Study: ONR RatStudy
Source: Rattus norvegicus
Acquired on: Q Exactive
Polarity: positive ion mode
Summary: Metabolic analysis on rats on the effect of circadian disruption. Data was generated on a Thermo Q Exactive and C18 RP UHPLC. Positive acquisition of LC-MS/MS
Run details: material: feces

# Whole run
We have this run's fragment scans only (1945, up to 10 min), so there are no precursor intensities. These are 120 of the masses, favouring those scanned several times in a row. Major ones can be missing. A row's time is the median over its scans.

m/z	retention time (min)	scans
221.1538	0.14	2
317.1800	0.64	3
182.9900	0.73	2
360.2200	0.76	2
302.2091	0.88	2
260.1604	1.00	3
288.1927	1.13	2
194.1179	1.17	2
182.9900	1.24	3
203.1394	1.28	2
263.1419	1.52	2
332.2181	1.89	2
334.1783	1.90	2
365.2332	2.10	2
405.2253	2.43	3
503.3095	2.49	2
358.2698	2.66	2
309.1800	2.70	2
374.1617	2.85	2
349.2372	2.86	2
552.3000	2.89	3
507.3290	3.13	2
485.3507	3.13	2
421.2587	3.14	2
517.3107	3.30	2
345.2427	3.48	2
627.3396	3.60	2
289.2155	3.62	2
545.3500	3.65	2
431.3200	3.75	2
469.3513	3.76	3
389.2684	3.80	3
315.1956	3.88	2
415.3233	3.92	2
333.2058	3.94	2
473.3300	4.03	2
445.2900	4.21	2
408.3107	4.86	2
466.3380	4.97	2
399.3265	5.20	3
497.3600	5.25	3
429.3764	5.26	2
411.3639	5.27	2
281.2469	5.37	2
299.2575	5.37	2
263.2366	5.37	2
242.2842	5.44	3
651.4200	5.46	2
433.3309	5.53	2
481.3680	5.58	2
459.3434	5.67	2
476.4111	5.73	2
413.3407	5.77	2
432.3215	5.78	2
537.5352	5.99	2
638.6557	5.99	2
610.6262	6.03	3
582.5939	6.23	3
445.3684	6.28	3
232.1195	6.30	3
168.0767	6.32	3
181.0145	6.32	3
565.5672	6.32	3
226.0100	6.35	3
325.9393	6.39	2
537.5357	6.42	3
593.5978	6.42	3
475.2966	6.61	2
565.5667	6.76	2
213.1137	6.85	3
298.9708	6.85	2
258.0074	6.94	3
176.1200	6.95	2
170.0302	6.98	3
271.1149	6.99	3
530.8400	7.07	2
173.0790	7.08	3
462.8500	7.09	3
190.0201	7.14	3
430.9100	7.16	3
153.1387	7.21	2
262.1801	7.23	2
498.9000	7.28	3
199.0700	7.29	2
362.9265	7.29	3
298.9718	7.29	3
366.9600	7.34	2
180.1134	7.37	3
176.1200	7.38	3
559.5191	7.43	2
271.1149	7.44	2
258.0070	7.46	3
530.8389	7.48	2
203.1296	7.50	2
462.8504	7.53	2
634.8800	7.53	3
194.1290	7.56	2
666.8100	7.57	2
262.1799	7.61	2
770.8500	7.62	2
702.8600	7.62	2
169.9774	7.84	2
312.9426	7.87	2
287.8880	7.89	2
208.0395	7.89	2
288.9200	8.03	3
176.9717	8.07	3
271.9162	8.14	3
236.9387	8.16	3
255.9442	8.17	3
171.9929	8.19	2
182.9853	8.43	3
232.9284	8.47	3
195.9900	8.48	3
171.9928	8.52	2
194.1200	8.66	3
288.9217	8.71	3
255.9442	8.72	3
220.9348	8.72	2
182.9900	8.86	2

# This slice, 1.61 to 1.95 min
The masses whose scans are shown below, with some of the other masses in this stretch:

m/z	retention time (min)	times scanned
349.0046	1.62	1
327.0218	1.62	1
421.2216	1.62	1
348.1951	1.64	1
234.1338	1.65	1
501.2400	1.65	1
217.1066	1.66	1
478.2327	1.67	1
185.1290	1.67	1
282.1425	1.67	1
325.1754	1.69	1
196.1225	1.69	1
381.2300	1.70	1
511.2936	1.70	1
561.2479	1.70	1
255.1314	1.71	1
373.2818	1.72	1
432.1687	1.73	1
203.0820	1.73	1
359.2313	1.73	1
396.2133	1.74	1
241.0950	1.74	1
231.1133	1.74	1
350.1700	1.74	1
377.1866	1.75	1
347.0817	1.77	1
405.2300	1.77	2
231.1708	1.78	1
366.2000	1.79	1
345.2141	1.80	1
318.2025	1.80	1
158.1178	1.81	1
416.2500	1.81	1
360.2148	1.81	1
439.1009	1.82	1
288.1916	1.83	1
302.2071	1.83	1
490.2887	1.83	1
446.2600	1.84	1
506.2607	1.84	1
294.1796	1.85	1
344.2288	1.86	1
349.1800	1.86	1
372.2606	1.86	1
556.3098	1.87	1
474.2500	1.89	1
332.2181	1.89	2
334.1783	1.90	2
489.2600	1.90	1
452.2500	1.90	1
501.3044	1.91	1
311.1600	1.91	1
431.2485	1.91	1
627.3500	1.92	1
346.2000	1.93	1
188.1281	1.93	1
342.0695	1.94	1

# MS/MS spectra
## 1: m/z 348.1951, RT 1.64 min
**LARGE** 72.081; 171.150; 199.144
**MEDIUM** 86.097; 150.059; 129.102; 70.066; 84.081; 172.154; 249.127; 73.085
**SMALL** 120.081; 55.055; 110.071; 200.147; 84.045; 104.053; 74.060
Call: [M+H]+ of C15H29N3O4S; a weak lead is Val-Val-Met, CSCCC(NC(=O)C(NC(=O)C(N)C(C)C)C(C)C)C(=O)O or something close to it.
Fragment ions:
249.127 C10H21N2O3S+ (loss of C5H9NO)
199.144 C10H19N2O2+
171.150 C9H19N2O+
150.059 C5H12NO2S+
129.102 C6H13N2O+
120.081 C8H10N+
110.071 C5H8N3+
86.097 C5H12N+
84.081 C5H10N+
72.081 C4H10N+
70.066 C4H8N+
55.055 C4H7+

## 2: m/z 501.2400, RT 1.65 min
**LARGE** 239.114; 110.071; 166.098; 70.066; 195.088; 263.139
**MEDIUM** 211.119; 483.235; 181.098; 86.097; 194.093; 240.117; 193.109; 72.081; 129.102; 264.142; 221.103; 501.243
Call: Tentative formulas, best first: C18H37N4O12+ 0.13. Fragments with one fitting formula: 86.097 C5H12N+, 72.081 C4H10N+, 70.066 C4H8N+.

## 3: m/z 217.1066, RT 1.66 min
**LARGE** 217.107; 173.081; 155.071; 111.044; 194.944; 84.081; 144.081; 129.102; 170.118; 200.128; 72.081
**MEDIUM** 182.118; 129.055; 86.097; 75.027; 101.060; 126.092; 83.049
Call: Tentative composition C9H14N4NaO+.

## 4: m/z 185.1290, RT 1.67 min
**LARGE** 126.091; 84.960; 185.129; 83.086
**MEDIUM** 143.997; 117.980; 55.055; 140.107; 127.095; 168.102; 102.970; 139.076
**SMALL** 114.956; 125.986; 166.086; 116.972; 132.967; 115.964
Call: Likely formula C9H16N2O2 ([M+H]+, ion C9H17N2O2+). This scan alone may not settle the call.
Fragment ions:
185.129 C9H17N2O2+ (precursor)
168.102 C9H14NO2+ (loss of NH3)
140.107 C8H14NO+ (loss of CH3NO)
139.076 C8H11O2+ (loss of CH6N2)
126.091 C7H12NO+ (loss of C2H5NO)
83.086 C6H11+
55.055 C4H7+

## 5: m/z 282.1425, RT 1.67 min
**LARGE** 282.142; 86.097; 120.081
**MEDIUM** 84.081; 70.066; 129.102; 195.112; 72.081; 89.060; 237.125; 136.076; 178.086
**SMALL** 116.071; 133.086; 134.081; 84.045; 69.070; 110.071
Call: Likely formula C11H21N3O4 ([M+Na]+, ion C11H21N3NaO4+). Another ion of the same compound would help confirm this.
Fragment ions:
282.142 C11H21N3NaO4+ (precursor)
195.112 C10H15N2O2+
178.086 C10H12NO2+
136.076 C8H10NO+
134.081 C5H12NO3+
133.086 C6H13O3+
129.102 C6H13N2O+
120.081 C8H10N+
116.071 C5H10NO2+
110.071 C5H8N3+
89.060 C4H9O2+
86.097 C5H12N+
84.081 C5H10N+
84.045 C4H6NO+
72.081 C4H10N+
70.066 C4H8N+
69.070 C5H9+

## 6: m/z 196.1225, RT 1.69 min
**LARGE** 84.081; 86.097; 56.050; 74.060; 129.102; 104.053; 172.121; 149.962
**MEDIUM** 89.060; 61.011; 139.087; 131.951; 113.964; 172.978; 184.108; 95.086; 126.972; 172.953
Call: Fragments with one fitting formula: 86.097 C5H12N+, 74.060 C3H8NO+.

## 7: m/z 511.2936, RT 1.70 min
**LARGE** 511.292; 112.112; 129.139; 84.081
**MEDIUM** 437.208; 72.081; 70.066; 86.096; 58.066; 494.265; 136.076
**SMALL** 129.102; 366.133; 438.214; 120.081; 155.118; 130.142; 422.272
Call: Tentative formulas, best first: C28H39N4O5+ 0.13. Fragments with one fitting formula: 129.139 C7H17N2+, 112.112 C7H14N+, 86.096 C5H12N+, 84.081 C5H10N+, 72.081 C4H10N+, 70.066 C4H8N+, 58.066 C3H8N+.

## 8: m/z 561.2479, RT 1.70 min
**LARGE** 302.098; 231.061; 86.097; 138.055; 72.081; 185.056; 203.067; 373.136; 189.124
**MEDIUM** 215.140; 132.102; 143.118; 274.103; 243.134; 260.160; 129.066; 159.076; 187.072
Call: Likely formula C22H36N6O11 ([M+H]+, ion C22H37N6O11+).
Fragment ions:
373.136 C14H21N4O8+
302.098 C11H16N3O7+
274.103 C10H16N3O6+
260.160 C11H22N3O4+
231.061 C8H11N2O6+
215.140 C10H19N2O3+
189.124 C8H17N2O3+
159.076 C6H11N2O3+
143.118 C7H15N2O+
138.055 C7H8NO2+
132.102 C6H14NO2+
129.066 C5H9N2O2+
86.097 C5H12N+
72.081 C4H10N+

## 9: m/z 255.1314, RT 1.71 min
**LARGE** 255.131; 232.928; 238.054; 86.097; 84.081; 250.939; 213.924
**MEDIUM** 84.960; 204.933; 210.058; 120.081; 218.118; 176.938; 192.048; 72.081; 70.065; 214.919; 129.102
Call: Ion formula C10H20N2NaO4+; adduct and structure open. Another ion of the same compound would help confirm this. Much of the strong signal is not assigned to this ion.

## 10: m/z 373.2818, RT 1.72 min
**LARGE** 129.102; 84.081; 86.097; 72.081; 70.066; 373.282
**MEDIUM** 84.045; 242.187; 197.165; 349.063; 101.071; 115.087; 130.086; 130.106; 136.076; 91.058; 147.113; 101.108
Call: [M+H]+ of C18H36N4O4; a weak lead is Lys-Ile-Leu, CCC(C)C(NC(=O)C(N)CCCCN)C(=O)NC(CC(C)C)C(=O)O or something close to it. Likely class: Polypeptides.
Fragment ions:
373.282 C18H37N4O4+ (precursor)
242.187 C12H24N3O2+
197.165 C11H21N2O+
147.113 C6H15N2O2+
136.076 C8H10NO+
130.086 C6H12NO2+
129.102 C6H13N2O+
115.087 C5H11N2O+
101.108 C5H13N2+
101.071 C4H9N2O+
86.097 C5H12N+
84.081 C5H10N+
84.045 C4H6NO+
72.081 C4H10N+
70.066 C4H8N+

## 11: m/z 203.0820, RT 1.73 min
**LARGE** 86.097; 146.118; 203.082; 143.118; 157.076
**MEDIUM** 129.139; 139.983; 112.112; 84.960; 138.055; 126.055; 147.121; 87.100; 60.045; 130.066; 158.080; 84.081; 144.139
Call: Tentative composition C11H11N2O2+. Much of the strong signal is not assigned to this ion.

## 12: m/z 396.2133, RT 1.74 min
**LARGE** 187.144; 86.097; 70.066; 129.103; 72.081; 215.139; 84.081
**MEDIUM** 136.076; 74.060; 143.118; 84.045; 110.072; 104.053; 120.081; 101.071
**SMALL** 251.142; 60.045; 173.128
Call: Likely formula C19H29N3O6 ([M+H]+, ion C19H30N3O6+).
Fragment ions:
215.139 C10H19N2O3+
187.144 C9H19N2O2+
173.128 C8H17N2O2+
143.118 C7H15N2O+
136.076 C8H10NO+
129.103 C6H13N2O+
120.081 C8H10N+
110.072 C5H8N3+
101.071 C4H9N2O+
86.097 C5H12N+
84.081 C5H10N+
84.045 C4H6NO+
74.060 C3H8NO+
72.081 C4H10N+
70.066 C4H8N+
60.045 C2H6NO+
Structure candidates for C19H29N3O6 [M+H]+, most likely first:
0.27 Thr-Leu-Tyr, CC(C)CC(NC(=O)C(N)C(C)O)C(=O)NC(Cc1ccc(O)cc1)C(=O)O
0.11 Thr-Ile-Tyr, CCC(C)C(NC(=O)C(N)C(C)O)C(=O)NC(Cc1ccc(O)cc1)C(=O)O
0.62 other

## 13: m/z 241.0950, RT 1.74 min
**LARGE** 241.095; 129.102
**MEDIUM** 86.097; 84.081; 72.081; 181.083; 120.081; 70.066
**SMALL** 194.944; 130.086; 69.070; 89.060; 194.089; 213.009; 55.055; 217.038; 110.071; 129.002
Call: Tentative composition C12H14N2NaO2+. Another ion of the same compound would help confirm this.

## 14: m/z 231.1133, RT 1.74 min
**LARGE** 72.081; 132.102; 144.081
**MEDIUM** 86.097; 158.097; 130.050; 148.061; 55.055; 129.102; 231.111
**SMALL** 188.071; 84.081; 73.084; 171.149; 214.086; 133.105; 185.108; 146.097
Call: [M+H]+ of C13H14N2O2; best candidate, uncertain: Tetrahydroharman-3-carboxylic acid, CC1NC(C(=O)O)Cc2c1[nH]c1ccccc21.
Fragment ions:
231.111 C13H15N2O2+ (precursor)
188.071 C11H10NO2+ (loss of C2H5N)
158.097 C11H12N+ (loss of C2H3NO2)
144.081 C10H10N+ (loss of C3H5NO2)
84.081 C5H10N+
72.081 C4H10N+
55.055 C4H7+
Structure candidates for C13H14N2O2 [M+H]+, most likely first:
0.65 Tetrahydroharman-3-carboxylic acid, CC1NC(C(=O)O)Cc2c1[nH]c1ccccc21
0.04 CC1NCC(C(=O)O)c2c1[nH]c1ccccc21
0.03 CC1c2c([nH]c3ccccc23)CNC1C(=O)O
0.03 CC1(C(=O)O)NCCc2c1[nH]c1ccccc21
0.25 other

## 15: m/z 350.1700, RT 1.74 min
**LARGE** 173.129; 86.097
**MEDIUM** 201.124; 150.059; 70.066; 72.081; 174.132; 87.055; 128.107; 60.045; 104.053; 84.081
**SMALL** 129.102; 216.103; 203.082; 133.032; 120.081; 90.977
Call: Fragments with one fitting formula: 87.055 C3H7N2O+, 86.097 C5H12N+, 84.081 C5H10N+, 72.081 C4H10N+, 70.066 C4H8N+, 60.045 C2H6NO+.

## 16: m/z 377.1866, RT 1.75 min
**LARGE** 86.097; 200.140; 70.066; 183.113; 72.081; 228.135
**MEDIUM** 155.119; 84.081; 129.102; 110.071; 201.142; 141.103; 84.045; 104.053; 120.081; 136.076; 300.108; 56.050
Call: [M+H]+ of C15H28N4O5S; a weak lead is Ile-Asn-Met, CCC(C)C(N)C(=O)NC(CC(N)=O)C(=O)NC(CCSC)C(=O)O or something close to it. This scan alone may not settle the call.
Fragment ions:
228.135 C10H18N3O3+
200.140 C9H18N3O2+
183.113 C9H15N2O2+
155.119 C8H15N2O+
141.103 C7H13N2O+
136.076 C8H10NO+
129.102 C6H13N2O+
120.081 C8H10N+
110.071 C5H8N3+
104.053 C4H10NS+
86.097 C5H12N+
84.081 C5H10N+
84.045 C4H6NO+
72.081 C4H10N+
70.066 C4H8N+
56.050 C3H6N+

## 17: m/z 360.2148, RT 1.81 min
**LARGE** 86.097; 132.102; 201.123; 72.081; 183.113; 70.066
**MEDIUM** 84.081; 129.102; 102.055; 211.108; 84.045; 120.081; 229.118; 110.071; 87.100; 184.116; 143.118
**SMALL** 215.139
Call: [M+H]+ of C16H29N3O6; a weak lead is Glu-Val-Ile, CCC(C)C(NC(=O)C(NC(=O)C(N)CCC(=O)O)C(C)C)C(=O)O or something close to it.
Fragment ions:
229.118 C10H17N2O4+
215.139 C10H19N2O3+
211.108 C10H15N2O3+
201.123 C9H17N2O3+
183.113 C9H15N2O2+
143.118 C7H15N2O+
132.102 C6H14NO2+
129.102 C6H13N2O+
120.081 C8H10N+
110.071 C5H8N3+
102.055 C4H8NO2+
86.097 C5H12N+
84.081 C5H10N+
84.045 C4H6NO+
72.081 C4H10N+
70.066 C4H8N+
Structure candidates for C16H29N3O6 [M+H]+, most likely first:
0.25 Glu-Val-Ile, CCC(C)C(NC(=O)C(NC(=O)C(N)CCC(=O)O)C(C)C)C(=O)O
0.13 Glu-Val-Leu, CC(C)CC(NC(=O)C(NC(=O)C(N)CCC(=O)O)C(C)C)C(=O)O
0.62 other

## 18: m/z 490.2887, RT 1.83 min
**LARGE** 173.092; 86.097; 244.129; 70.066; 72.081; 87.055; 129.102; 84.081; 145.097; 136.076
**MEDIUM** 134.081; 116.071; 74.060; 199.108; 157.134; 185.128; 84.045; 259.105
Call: Tentative composition C21H40N5O8+. Another ion of the same compound would help confirm this.
Fragment ions:
259.105 C9H15N4O5+
244.129 C10H18N3O4+
199.108 C9H15N2O3+
185.128 C9H17N2O2+
173.092 C7H13N2O3+
157.134 C8H17N2O+
145.097 C6H13N2O2+
136.076 C8H10NO+
134.081 C5H12NO3+
129.102 C6H13N2O+
116.071 C5H10NO2+
87.055 C3H7N2O+
86.097 C5H12N+
84.081 C5H10N+
84.045 C4H6NO+
74.060 C3H8NO+
72.081 C4H10N+
70.066 C4H8N+

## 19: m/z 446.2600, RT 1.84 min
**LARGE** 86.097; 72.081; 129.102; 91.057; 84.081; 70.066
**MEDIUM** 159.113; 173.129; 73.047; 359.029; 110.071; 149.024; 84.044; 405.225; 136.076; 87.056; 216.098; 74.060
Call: Tentative composition C19H36N5O7+. This scan alone may not settle the call.
Fragment ions:
216.098 C8H14N3O4+
173.129 C8H17N2O2+
159.113 C7H15N2O2+
149.024 C8H5O3+
136.076 C8H10NO+
129.102 C6H13N2O+
110.071 C5H8N3+
87.056 C3H7N2O+
86.097 C5H12N+
84.081 C5H10N+
84.044 C4H6NO+
74.060 C3H8NO+
72.081 C4H10N+
70.066 C4H8N+

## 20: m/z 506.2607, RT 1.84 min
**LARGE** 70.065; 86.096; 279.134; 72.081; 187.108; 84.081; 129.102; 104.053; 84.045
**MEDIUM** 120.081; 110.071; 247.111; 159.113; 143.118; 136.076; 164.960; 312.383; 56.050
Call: Likely formula C24H35N5O7 ([M+H]+, ion C24H36N5O7+). This scan alone may not settle the call.
Fragment ions:
279.134 C14H19N2O4+
247.111 C18H15O+
187.108 C8H15N2O3+
159.113 C7H15N2O2+
143.118 C7H15N2O+
136.076 C8H10NO+
129.102 C6H13N2O+
120.081 C8H10N+
110.071 C5H8N3+
86.096 C5H12N+
84.081 C5H10N+
84.045 C4H6NO+
72.081 C4H10N+
70.065 C4H8N+
56.050 C3H6N+

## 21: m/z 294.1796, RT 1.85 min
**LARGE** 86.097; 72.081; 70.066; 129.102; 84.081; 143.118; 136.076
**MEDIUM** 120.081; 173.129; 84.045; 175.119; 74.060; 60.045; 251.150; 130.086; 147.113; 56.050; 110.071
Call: Likely formula C15H23N3O3 ([M+H]+, ion C15H24N3O3+).
Fragment ions:
173.129 C8H17N2O2+
147.113 C6H15N2O2+
143.118 C7H15N2O+
136.076 C8H10NO+
130.086 C6H12NO2+
129.102 C6H13N2O+
120.081 C8H10N+
110.071 C5H8N3+
86.097 C5H12N+
84.081 C5H10N+
84.045 C4H6NO+
74.060 C3H8NO+
72.081 C4H10N+
70.066 C4H8N+
60.045 C2H6NO+
56.050 C3H6N+

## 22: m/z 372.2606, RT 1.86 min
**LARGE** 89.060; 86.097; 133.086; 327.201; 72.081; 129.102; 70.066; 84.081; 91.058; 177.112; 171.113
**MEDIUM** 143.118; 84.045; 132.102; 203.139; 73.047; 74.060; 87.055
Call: Ion formula C16H38NO8+; adduct and structure open. This scan alone may not settle the call.
Fragment ions:
327.201 C14H31O8+ (loss of C2H7N)
177.112 C8H17O4+
133.086 C6H13O3+
89.060 C4H9O2+

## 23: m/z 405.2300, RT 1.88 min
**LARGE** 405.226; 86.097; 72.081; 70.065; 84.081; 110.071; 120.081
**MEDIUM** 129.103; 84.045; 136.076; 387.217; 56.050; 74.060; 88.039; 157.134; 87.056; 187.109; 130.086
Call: Tentative formulas, best first: C21H30FN4O3+ 0.10. Fragments with one fitting formula: 157.134 C8H17N2O+, 120.081 C8H10N+, 88.039 C3H6NO2+, 87.056 C3H7N2O+, 86.097 C5H12N+, 84.081 C5H10N+, 84.045 C4H6NO+, 74.060 C3H8NO+, 72.081 C4H10N+, 70.065 C4H8N+, 56.050 C3H6N+.

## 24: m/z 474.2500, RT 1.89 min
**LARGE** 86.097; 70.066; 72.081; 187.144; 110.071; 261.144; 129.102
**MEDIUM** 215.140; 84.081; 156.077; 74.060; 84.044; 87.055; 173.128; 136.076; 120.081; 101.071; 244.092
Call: Fragments with one fitting formula: 120.081 C8H10N+, 101.071 C4H9N2O+, 87.055 C3H7N2O+, 86.097 C5H12N+, 84.081 C5H10N+, 84.044 C4H6NO+, 74.060 C3H8NO+, 72.081 C4H10N+, 70.066 C4H8N+.

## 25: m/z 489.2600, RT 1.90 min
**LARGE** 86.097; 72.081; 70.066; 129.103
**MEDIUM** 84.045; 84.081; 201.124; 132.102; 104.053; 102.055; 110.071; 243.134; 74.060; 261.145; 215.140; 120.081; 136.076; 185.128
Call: Tentative formulas, best first: C26H37N2O7+ 0.17. Fragments with one fitting formula: 120.081 C8H10N+, 102.055 C4H8NO2+, 86.097 C5H12N+, 84.081 C5H10N+, 84.045 C4H6NO+, 74.060 C3H8NO+, 72.081 C4H10N+, 70.066 C4H8N+.

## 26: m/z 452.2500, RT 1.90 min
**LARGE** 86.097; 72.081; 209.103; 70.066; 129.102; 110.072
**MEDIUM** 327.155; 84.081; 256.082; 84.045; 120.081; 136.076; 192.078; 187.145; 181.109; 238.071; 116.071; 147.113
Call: Fragments with one fitting formula: 120.081 C8H10N+, 116.071 C5H10NO2+, 86.097 C5H12N+, 84.081 C5H10N+, 84.045 C4H6NO+, 72.081 C4H10N+, 70.066 C4H8N+.

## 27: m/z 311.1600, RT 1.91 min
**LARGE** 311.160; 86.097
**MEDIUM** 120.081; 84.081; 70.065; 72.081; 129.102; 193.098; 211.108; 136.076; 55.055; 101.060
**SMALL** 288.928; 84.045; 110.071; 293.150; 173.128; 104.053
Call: Tentative composition C15H23N2O5+.
Fragment ions:
311.160 C15H23N2O5+ (precursor)
293.150 C15H21N2O4+ (loss of H2O)
211.108 C10H15N2O3+
193.098 C10H13N2O2+
173.128 C8H17N2O2+
136.076 C8H10NO+
129.102 C6H13N2O+
120.081 C8H10N+
101.060 C5H9O2+
86.097 C5H12N+
84.081 C5H10N+
84.045 C4H6NO+
72.081 C4H10N+
70.065 C4H8N+
55.055 C4H7+

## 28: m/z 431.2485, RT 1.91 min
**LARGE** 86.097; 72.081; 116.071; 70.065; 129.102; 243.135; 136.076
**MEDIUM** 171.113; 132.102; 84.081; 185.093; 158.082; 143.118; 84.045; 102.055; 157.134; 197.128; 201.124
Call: [M+H]+ of C19H34N4O7; a weak lead is CCC(C)C(N)C(=O)NC(C)C(=O)NC(C(=O)NC(CCC(=O)O)C(=O)O)C(C)C or something close to it.
Fragment ions:
243.135 C11H19N2O4+
201.124 C9H17N2O3+
197.128 C10H17N2O2+
185.093 C8H13N2O3+
171.113 C8H15N2O2+
158.082 C7H12NO3+
157.134 C8H17N2O+
143.118 C7H15N2O+
136.076 C8H10NO+
132.102 C6H14NO2+
129.102 C6H13N2O+
116.071 C5H10NO2+
102.055 C4H8NO2+
86.097 C5H12N+
84.081 C5H10N+
84.045 C4H6NO+
72.081 C4H10N+
70.065 C4H8N+

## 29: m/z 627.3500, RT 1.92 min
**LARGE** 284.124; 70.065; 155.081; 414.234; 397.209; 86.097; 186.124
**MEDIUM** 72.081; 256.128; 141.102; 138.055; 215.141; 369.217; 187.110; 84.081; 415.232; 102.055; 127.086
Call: Fragments with one fitting formula: 102.055 C4H8NO2+, 86.097 C5H12N+, 84.081 C5H10N+, 72.081 C4H10N+, 70.065 C4H8N+.

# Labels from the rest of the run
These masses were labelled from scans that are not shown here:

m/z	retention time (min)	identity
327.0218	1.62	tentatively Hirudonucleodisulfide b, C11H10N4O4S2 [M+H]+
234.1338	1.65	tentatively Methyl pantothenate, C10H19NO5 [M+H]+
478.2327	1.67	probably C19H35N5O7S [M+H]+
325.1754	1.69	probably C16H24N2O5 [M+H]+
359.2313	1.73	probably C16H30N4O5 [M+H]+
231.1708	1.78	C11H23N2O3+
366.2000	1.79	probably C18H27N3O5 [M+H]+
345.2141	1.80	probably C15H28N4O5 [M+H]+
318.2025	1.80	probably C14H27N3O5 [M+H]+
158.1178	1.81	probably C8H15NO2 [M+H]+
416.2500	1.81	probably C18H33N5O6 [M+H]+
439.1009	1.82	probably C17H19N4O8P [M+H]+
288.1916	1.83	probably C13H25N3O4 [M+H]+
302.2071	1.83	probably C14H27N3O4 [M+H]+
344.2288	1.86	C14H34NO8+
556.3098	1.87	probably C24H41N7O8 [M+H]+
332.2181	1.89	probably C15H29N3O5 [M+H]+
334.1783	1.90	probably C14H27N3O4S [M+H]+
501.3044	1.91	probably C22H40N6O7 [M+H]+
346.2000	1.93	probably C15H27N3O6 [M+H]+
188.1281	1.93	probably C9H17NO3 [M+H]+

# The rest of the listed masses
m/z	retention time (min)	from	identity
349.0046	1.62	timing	probably [M+Na]+ of the molecule that gives 327.0218 (tentatively Hirudonucleodisulfide b)
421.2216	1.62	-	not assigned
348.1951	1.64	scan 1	tentatively Val-Val-Met or an isomer, C15H29N3O4S [M+H]+
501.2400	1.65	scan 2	not assigned
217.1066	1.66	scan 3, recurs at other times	tentatively C9H14N4NaO+ (perhaps background, or a peak's tail)
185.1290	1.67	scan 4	probably C9H16N2O2 [M+H]+
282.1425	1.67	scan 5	probably C11H21N3O4 [M+Na]+
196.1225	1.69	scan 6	not assigned
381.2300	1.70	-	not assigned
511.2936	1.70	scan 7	not assigned
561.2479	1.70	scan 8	probably C22H36N6O11 [M+H]+
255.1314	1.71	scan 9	probably C10H20N2NaO4+ (the spectrum may be mixed)
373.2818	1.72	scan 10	tentatively Lys-Ile-Leu or an isomer, C18H36N4O4 [M+H]+
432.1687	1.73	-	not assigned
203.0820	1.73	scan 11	tentatively C11H11N2O2+ (the spectrum may be mixed)
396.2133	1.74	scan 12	probably C19H29N3O6 [M+H]+
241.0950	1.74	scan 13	tentatively C12H14N2NaO2+
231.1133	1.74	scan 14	tentatively Tetrahydroharman-3-carboxylic acid, C13H14N2O2 [M+H]+
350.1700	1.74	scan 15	not assigned
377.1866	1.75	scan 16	tentatively Ile-Asn-Met or an isomer, C15H28N4O5S [M+H]+
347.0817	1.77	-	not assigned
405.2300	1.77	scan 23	not assigned
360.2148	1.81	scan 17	tentatively Glu-Val-Ile or an isomer, C16H29N3O6 [M+H]+
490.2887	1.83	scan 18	tentatively C21H40N5O8+
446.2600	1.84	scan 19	tentatively C19H36N5O7+
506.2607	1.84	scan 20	probably C24H35N5O7 [M+H]+
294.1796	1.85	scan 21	probably C15H23N3O3 [M+H]+
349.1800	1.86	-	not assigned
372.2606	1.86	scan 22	probably C16H38NO8+
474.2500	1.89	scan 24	not assigned
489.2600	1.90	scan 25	not assigned
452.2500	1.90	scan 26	not assigned
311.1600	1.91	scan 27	tentatively C15H23N2O5+
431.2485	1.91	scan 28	tentatively CCC(C)C(N)C(=O)NC(C)C(=O)NC(C(=O)NC(CCC(=O)O)C(=O)O)C(C)C or an isomer, C19H34N4O7 [M+H]+
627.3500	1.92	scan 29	not assigned
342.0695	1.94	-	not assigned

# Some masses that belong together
- At 1.62 min, 2 masses probably come from one molecule, tentatively Hirudonucleodisulfide b (C11H10N4O4S2): 327.0218 [M+H]+ and 349.0046 [M+Na]+.